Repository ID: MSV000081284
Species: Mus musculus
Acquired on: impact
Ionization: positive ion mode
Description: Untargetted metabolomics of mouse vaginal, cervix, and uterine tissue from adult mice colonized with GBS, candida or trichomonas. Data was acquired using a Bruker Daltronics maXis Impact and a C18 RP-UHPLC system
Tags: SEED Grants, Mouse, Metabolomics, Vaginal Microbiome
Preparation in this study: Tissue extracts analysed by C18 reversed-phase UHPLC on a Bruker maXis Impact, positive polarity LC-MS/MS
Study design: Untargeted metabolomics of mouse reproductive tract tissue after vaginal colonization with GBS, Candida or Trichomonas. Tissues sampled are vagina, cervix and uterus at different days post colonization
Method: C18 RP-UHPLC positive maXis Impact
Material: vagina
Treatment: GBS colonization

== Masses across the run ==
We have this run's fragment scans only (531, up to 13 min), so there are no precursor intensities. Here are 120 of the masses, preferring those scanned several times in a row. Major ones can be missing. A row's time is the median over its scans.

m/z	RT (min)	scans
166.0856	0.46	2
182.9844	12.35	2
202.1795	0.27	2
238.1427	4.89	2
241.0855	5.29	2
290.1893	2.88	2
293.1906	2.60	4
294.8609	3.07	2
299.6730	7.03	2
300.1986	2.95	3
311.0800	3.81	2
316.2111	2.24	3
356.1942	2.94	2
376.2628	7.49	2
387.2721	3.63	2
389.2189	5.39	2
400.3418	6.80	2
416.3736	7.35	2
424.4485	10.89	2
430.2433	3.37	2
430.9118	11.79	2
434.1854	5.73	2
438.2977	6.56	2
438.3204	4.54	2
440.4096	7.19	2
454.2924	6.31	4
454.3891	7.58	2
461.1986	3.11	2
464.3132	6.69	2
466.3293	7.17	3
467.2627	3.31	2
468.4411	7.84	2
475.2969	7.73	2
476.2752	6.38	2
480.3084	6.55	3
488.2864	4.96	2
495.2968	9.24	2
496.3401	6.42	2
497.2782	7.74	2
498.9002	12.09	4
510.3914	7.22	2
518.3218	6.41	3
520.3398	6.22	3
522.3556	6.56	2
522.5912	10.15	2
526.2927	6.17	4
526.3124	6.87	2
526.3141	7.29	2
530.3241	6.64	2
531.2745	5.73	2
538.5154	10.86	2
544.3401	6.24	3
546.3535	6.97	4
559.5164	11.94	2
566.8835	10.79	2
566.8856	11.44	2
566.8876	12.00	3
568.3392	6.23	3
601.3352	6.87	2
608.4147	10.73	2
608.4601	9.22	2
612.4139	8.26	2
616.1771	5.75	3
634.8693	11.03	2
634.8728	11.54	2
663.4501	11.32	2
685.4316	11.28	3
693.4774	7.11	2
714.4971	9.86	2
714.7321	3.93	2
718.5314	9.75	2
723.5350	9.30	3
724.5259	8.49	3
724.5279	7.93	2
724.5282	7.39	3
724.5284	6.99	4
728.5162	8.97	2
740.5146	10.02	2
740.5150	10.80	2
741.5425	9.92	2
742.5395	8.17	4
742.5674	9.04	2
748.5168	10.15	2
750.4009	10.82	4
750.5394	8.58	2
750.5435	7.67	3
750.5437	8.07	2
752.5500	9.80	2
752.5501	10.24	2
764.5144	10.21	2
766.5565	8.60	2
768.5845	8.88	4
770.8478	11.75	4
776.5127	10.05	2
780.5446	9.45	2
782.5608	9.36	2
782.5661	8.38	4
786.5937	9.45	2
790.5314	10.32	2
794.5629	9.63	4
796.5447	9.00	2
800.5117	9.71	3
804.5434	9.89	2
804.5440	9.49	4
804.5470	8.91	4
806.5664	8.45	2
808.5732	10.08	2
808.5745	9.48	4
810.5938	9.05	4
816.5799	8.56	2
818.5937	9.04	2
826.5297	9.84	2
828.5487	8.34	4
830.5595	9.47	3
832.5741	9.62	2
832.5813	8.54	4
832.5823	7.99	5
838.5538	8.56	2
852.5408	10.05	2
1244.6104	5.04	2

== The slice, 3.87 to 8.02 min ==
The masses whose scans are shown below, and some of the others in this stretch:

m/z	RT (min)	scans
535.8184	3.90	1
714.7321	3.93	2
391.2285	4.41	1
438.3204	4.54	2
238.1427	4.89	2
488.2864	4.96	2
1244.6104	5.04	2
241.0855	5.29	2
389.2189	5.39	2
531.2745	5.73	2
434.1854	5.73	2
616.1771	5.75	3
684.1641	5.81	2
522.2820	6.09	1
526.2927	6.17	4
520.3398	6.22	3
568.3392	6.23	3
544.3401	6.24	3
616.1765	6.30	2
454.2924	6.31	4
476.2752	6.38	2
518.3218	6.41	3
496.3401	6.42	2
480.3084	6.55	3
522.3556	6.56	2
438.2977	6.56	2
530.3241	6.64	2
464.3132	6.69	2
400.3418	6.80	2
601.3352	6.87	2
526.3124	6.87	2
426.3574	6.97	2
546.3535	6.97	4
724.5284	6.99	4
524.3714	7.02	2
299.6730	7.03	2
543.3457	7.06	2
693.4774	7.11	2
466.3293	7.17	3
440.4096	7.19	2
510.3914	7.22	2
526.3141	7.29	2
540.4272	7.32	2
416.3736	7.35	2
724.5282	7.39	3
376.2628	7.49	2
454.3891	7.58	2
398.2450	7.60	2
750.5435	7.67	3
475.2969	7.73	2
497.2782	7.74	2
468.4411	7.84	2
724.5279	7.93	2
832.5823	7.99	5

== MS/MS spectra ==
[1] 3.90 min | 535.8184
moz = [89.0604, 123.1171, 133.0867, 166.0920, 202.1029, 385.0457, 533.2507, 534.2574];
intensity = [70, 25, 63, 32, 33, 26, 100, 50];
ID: Fragments with one fitting formula: 133.0867 C6H13O3+, 123.1171 C9H15+, 89.0604 C4H9O2+. Often a marker: 133.0867 (polyethylene glycol unit), 89.0604 (polyethylene glycol unit); isomers are possible.

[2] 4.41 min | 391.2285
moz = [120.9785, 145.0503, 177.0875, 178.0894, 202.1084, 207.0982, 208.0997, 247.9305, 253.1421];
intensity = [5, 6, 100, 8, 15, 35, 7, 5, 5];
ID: Likely Hexa(methoxymethyl)melamine, COCN(COC)c1nc(N(COC)COC)nc(N(COC)COC)n1 (C15H30N6O6, [M+H]+). Estimated probability 0.88. Likely class: Organonitrogen compounds.
Possible structures for C15H30N6O6 [M+H]+ (probability): Hexa(methoxymethyl)melamine, COCN(COC)c1nc(N(COC)COC)nc(N(COC)COC)n1 (0.88) | none of these (0.12)

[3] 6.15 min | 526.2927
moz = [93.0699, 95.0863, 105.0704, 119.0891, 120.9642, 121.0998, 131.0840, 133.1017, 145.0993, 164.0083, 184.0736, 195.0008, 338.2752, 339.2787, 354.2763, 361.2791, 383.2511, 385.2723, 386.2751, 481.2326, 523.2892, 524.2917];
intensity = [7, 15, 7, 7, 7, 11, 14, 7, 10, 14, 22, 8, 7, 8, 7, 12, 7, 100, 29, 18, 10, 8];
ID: The ion is C27H45NO7P+.

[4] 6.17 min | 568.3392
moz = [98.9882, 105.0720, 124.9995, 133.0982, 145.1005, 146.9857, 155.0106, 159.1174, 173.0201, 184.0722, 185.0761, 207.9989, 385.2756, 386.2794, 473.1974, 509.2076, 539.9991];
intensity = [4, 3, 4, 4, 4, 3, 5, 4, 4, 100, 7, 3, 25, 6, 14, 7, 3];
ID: Ion formula probably C30H51NO7P+. Estimated probability 0.79. Likely class: Glycerophospholipids.
Peaks: 385.2756 = C25H37O3+ | 173.0201 = C3H10O6P+ | 155.0106 = C3H8O5P+ | 124.9995 = C2H6O4P+

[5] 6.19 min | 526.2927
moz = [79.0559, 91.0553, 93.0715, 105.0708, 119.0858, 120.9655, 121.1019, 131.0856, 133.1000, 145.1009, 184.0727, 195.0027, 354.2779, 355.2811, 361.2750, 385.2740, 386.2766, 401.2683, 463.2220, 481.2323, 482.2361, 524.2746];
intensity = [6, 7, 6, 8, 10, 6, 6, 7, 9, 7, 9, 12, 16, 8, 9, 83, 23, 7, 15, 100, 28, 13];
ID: Ion formula probably C27H45NO7P+.

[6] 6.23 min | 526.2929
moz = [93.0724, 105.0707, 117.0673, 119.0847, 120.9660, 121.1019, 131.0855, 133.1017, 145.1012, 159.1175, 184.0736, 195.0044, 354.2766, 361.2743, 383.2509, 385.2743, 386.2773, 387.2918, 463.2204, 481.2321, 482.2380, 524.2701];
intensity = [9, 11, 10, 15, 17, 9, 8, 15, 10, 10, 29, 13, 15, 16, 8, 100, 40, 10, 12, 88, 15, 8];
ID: Ion formula probably C27H45NO7P+. Estimated probability 0.84. Likely class: Glycerophospholipids.
Peaks: 387.2918 = C25H39O3+ | 385.2743 = C25H37O3+ | 361.2743 = C23H37O3+ | 195.0044 = C5H8O6P+ | 159.1175 = C12H15+ | 145.1012 = C11H13+ | 133.1017 = C10H13+ | 131.0855 = C10H11+ | 121.1019 = C9H13+ | 119.0847 = C9H11+ | 105.0707 = C8H9+

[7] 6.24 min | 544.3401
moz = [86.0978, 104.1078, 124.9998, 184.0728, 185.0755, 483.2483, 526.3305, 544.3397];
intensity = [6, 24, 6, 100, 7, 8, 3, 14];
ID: Probably LPC 20:4, C28H50NO7P, as [M+H]+. Estimated probability 0.89.
Peaks: 544.3397 = precursor | 124.9998 = C2H6O4P+ | 104.1078 = C5H14NO+

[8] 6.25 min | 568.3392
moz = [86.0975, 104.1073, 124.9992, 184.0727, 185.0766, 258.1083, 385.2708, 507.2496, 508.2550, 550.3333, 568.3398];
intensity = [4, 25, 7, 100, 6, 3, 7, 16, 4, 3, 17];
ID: Probably LPC 22:6, C30H50NO7P, as [M+H]+. Estimated probability 0.81.
Peaks: 568.3398 = precursor | 385.2708 = C18H42O6P+ | 124.9992 = C2H6O4P+ | 104.1073 = C5H14NO+

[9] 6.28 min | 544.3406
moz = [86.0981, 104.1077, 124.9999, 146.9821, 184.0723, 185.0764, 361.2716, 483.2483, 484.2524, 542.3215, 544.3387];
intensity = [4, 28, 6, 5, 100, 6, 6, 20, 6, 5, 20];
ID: Probably LPC 20:4, C28H50NO7P, as [M+H]+. Estimated probability 0.72.
Peaks: 544.3387 = precursor | 124.9999 = C2H6O4P+ | 104.1077 = C5H14NO+

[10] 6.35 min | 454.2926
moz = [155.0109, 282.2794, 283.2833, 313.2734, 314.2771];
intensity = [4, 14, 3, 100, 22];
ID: lysophosphatidylethanolamine; LPE 16:0; C21H44NO7P; [M+H]+.
Peaks: 313.2734 = C19H37O3+ | 282.2794 = C18H36NO+ | 155.0109 = C3H8O5P+

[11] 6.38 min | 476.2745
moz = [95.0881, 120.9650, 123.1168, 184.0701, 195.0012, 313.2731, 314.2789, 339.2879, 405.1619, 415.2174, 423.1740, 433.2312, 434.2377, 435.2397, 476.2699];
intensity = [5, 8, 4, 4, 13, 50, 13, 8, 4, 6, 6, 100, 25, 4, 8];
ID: Appears at about the same time as scan 10, and the two masses fit one molecule, C21H44NO7P, as [M+H]+ there and [M+Na]+ here. Probably LPE 16:0, C21H44NO7P, as [M+Na]+. This ion alone may not settle the call. Estimated probability 0.78.
Peaks: 476.2699 = precursor | 433.2312 = C19H39NaO7P+ (C2H5N lost) | 339.2879 = C19H40NaO3+ | 313.2731 = C19H37O3+ | 123.1168 = C9H15+

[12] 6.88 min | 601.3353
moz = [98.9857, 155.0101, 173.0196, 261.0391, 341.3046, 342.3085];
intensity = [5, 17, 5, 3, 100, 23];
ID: Probably LPI 18:0, C27H53O12P, as [M+H]+. Estimated probability 0.78.
Peaks: 341.3046 = C21H41O3+ | 155.0101 = C3H8O5P+

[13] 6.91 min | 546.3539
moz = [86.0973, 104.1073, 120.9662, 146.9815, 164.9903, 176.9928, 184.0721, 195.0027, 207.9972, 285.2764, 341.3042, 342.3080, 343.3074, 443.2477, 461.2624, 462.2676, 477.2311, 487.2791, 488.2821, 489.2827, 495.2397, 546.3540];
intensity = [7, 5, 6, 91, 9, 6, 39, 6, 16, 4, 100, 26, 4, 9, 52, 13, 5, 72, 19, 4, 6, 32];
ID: Probably LPC 18:0, C26H54NO7P, as [M+Na]+. Estimated probability 0.78.
Peaks: 546.3540 = precursor | 487.2791 = C23H45NaO7P+ (C3H9N lost) | 461.2624 = C21H43NaO7P+ (C5H11N lost) | 341.3042 = C21H41O3+ | 207.9972 = C3H8NNaO6P+ | 195.0027 = C3H9NaO6P+ | 176.9928 = C3H7NaO5P+ | 146.9815 = C2H5NaO4P+ | 104.1073 = C5H14NO+ | 86.0973 = C5H12N+

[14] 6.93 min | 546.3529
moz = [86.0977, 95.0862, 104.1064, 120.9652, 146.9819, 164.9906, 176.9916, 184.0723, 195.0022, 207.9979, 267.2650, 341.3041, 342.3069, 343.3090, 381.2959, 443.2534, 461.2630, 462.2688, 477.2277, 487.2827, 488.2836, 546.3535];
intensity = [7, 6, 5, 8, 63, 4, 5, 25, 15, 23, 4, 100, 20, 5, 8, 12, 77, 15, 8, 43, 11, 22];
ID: Probably LPC 18:0, C26H54NO7P, as [M+Na]+. Estimated probability 0.77.
Peaks: 546.3535 = precursor | 487.2827 = C23H45NaO7P+ (C3H9N lost) | 461.2630 = C21H43NaO7P+ (C5H11N lost) | 443.2534 = C21H41NaO6P+ | 381.2959 = C21H42NaO4+ | 341.3041 = C21H41O3+ | 207.9979 = C3H8NNaO6P+ | 195.0022 = C3H9NaO6P+ | 176.9916 = C3H7NaO5P+ | 146.9819 = C2H5NaO4P+ | 104.1064 = C5H14NO+ | 95.0862 = C7H11+

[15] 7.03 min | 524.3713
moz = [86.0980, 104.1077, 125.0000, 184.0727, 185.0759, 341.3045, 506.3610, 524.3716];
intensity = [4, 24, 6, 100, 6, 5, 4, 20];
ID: Comes out with scan 13, and the two masses fit one molecule, C26H54NO7P, as [M+Na]+ there and [M+H]+ here. Level 3: LPC 18:0 | C26H54NO7P | [M+H]+. Branching and the place of the chain on the backbone are not determined.
Peaks: 524.3716 = precursor | 341.3045 = C21H41O3+ | 125.0000 = C2H6O4P+ | 104.1077 = C5H14NO+

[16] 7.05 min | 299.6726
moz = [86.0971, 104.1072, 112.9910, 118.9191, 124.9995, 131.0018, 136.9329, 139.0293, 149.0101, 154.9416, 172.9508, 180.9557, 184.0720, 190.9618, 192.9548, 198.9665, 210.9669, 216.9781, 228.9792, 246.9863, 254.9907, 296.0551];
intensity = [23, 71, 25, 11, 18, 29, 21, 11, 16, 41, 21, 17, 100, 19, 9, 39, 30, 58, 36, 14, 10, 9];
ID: Fragments with one fitting formula: 86.0971 C5H12N+.

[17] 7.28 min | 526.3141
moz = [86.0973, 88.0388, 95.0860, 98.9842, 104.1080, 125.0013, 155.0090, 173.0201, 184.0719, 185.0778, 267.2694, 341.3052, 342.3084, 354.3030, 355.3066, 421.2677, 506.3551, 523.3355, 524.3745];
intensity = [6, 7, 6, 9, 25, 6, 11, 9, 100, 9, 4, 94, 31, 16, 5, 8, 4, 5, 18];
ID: The ion is C24H49NO9P+.

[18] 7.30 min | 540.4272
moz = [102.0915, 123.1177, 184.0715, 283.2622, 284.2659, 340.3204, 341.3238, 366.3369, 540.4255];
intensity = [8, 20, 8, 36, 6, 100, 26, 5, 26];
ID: Likely formula C31H57NO6 ([M+H]+, ion C31H58NO6+). Estimated probability 0.81. Likely class: Fatty Acyls.
Possible structures for C31H57NO6 [M+H]+ (probability): CCCCCCCCCCCCCCCC(=O)OCCN1C(C)(C)CC(OC(=O)CCC(=O)O)CC1(C)C (in silico) (0.23) | none of these (0.77)
Peaks: 540.4255 = precursor | 366.3369 = C23H44NO2+ | 340.3204 = C21H42NO2+ | 283.2622 = C18H35O2+ | 123.1177 = C9H15+ | 102.0915 = C5H12NO+

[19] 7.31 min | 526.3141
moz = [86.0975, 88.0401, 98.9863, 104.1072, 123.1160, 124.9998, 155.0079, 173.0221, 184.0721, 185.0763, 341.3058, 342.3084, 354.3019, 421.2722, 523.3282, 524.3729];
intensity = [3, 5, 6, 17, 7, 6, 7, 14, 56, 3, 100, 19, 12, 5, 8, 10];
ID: Tentatively the lipid LPS 18:0 (C24H48NO9P, [M+H]+). Estimated probability 0.57.
Peaks: 421.2722 = C21H42O6P+ | 354.3019 = C21H40NO3+ | 341.3058 = C21H41O3+ | 173.0221 = C3H10O6P+ | 124.9998 = C2H6O4P+ | 123.1160 = C9H15+ | 104.1072 = C5H14NO+ | 88.0401 = C3H6NO2+

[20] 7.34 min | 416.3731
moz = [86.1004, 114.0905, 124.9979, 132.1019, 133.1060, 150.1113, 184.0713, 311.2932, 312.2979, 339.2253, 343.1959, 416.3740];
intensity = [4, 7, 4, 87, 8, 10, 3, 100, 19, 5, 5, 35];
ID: Tentatively CCCCCCCCCCCCCCCCCC(=O)OCCN(CCO)CCO or a related isomer (C24H49NO4, [M+H]+). Estimated probability 0.58. Likely class: Fatty Acyls. A better scan would help confirm this.
Peaks: 416.3740 = precursor | 311.2932 = C20H39O2+ | 132.1019 = C6H14NO2+ | 114.0905 = C6H12NO+

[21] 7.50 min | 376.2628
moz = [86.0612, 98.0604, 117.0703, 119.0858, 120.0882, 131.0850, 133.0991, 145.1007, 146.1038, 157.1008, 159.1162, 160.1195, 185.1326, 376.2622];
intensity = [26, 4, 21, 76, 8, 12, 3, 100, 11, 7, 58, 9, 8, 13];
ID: Ion formula probably C26H34NO+. Estimated probability 0.58.
Peaks: 376.2622 = precursor | 185.1326 = C14H17+ | 159.1162 = C12H15+ | 157.1008 = C12H13+ | 145.1007 = C11H13+ | 131.0850 = C10H11+ | 119.0858 = C9H11+ | 117.0703 = C9H9+ | 98.0604 = C5H8NO+ | 86.0612 = C4H8NO+

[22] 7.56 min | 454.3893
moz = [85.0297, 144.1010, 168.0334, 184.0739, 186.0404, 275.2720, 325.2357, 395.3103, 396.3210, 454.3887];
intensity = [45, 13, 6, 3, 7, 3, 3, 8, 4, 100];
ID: The ion is C27H52NO4+. A better scan would help confirm this.

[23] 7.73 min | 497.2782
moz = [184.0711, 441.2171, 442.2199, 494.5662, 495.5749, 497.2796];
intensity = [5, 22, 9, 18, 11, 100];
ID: The ion is C28H43NaO4P+. This ion alone may not settle the call.

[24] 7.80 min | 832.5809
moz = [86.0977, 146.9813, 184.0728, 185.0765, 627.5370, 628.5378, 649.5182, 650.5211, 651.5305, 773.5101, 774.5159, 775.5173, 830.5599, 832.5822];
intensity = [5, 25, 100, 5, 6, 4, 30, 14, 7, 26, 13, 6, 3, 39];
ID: Ion formula probably C46H84NNaO8P+. Estimated probability 0.61. Likely class: Glycerophospholipids.
Peaks: 832.5822 = precursor | 774.5159 = C43H76NaO8P+• | 773.5101 = C43H75NaO8P+ (C3H9N lost) | 146.9813 = C2H5NaO4P+

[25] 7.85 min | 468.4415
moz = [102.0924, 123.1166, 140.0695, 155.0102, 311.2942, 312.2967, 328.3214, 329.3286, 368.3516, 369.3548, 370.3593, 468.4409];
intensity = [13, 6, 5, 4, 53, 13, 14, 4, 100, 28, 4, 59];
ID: Tentatively CCCCCCCCCCCCCCCCCC(=O)OCCN1C(C)(C)CC(O)CC1(C)C or a related isomer (C29H57NO3, [M+H]+). Estimated probability 0.62. Likely class: Fatty Acyls.
Peaks: 468.4409 = precursor | 368.3516 = C23H46NO2+ | 328.3214 = C20H42NO2+ | 311.2942 = C20H39O2+ | 123.1166 = C9H15+ | 102.0924 = C5H12NO+

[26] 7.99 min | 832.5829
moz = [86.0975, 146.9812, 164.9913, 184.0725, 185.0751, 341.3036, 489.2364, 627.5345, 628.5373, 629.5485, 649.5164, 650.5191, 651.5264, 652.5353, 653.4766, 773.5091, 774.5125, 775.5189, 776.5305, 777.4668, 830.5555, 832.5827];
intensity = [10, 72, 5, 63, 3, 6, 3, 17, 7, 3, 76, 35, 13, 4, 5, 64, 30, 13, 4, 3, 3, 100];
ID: Ion formula probably C46H84NNaO8P+. Estimated probability 0.61. Likely class: Glycerophospholipids.
Peaks: 832.5827 = precursor | 773.5091 = C43H75NaO8P+ (C3H9N lost) | 489.2364 = C25H39NaO6P+ | 341.3036 = C21H41O3+ | 146.9812 = C2H5NaO4P+ | 86.0975 = C5H12N+

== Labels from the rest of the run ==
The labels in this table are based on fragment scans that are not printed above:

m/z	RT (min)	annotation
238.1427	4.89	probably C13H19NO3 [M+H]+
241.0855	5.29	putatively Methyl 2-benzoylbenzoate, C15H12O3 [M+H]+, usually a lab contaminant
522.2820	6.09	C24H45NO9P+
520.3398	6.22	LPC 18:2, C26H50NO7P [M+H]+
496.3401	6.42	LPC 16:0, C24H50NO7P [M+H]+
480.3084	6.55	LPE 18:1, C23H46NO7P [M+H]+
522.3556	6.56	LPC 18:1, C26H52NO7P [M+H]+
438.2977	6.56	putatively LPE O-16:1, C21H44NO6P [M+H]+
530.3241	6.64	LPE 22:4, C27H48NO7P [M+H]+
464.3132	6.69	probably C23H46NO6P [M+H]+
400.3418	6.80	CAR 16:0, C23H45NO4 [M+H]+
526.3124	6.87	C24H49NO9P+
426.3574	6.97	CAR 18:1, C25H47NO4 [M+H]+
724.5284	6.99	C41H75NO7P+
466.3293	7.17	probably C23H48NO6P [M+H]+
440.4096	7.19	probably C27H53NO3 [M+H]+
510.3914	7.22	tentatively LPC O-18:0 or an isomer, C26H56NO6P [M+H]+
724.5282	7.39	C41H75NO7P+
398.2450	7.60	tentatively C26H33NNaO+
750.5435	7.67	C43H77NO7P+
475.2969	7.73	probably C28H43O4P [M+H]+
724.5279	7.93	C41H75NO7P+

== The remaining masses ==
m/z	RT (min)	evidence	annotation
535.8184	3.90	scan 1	unknown
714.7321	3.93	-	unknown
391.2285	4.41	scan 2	likely Hexa(methoxymethyl)melamine, C15H30N6O6 [M+H]+, usually a lab contaminant
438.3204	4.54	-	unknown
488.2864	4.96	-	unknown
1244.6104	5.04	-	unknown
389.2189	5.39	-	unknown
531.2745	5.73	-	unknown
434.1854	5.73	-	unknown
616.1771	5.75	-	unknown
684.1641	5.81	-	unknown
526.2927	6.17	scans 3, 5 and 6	probably C27H45NO7P+
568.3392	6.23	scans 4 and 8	likely LPC 22:6, C30H50NO7P [M+H]+
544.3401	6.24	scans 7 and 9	likely LPC 20:4, C28H50NO7P [M+H]+
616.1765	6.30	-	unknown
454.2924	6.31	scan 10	LPE 16:0, C21H44NO7P [M+H]+
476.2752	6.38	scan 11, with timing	probably [M+Na]+ of the molecule that gives 454.2924 (LPE 16:0)
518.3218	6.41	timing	probably [M+Na]+ of the molecule that gives 496.3401 (LPC 16:0)
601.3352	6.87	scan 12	likely LPI 18:0, C27H53O12P [M+H]+
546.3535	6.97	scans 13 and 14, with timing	probably [M+Na]+ of the molecule that gives 524.3714 (LPC 18:0)
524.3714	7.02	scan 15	LPC 18:0, C26H54NO7P [M+H]+
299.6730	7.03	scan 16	unknown
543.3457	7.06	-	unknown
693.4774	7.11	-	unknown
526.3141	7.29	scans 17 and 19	tentatively LPS 18:0, C24H48NO9P [M+H]+
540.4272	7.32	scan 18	probably C31H57NO6 [M+H]+
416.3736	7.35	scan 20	tentatively CCCCCCCCCCCCCCCCCC(=O)OCCN(CCO)CCO or an isomer, C24H49NO4 [M+H]+, usually a lab contaminant
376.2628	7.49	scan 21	tentatively C26H34NO+
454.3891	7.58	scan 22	probably C27H52NO4+
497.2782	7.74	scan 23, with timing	probably [M+Na]+ of the molecule that gives 475.2969 (C28H43O4P)
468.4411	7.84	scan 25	tentatively CCCCCCCCCCCCCCCCCC(=O)OCCN1C(C)(C)CC(O)CC1(C)C or an isomer, C29H57NO3 [M+H]+, usually a lab contaminant
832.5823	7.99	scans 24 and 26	tentatively C46H84NNaO8P+

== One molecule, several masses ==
- At 6.31 min, 2 masses probably come from one molecule, LPE 16:0 (C21H44NO7P): 454.2924 [M+H]+ and 476.2752 [M+Na]+.
- At 6.42 min, 2 masses probably come from one molecule, LPC 16:0 (C24H50NO7P): 496.3401 [M+H]+ and 518.3218 [M+Na]+.
- At 7.02 min, 2 masses probably come from one molecule, LPC 18:0 (C26H54NO7P): 524.3714 [M+H]+ and 546.3535 [M+Na]+.
- At 7.73 min, 2 masses probably come from one molecule, C28H43O4P: 475.2969 [M+H]+ and 497.2782 [M+Na]+.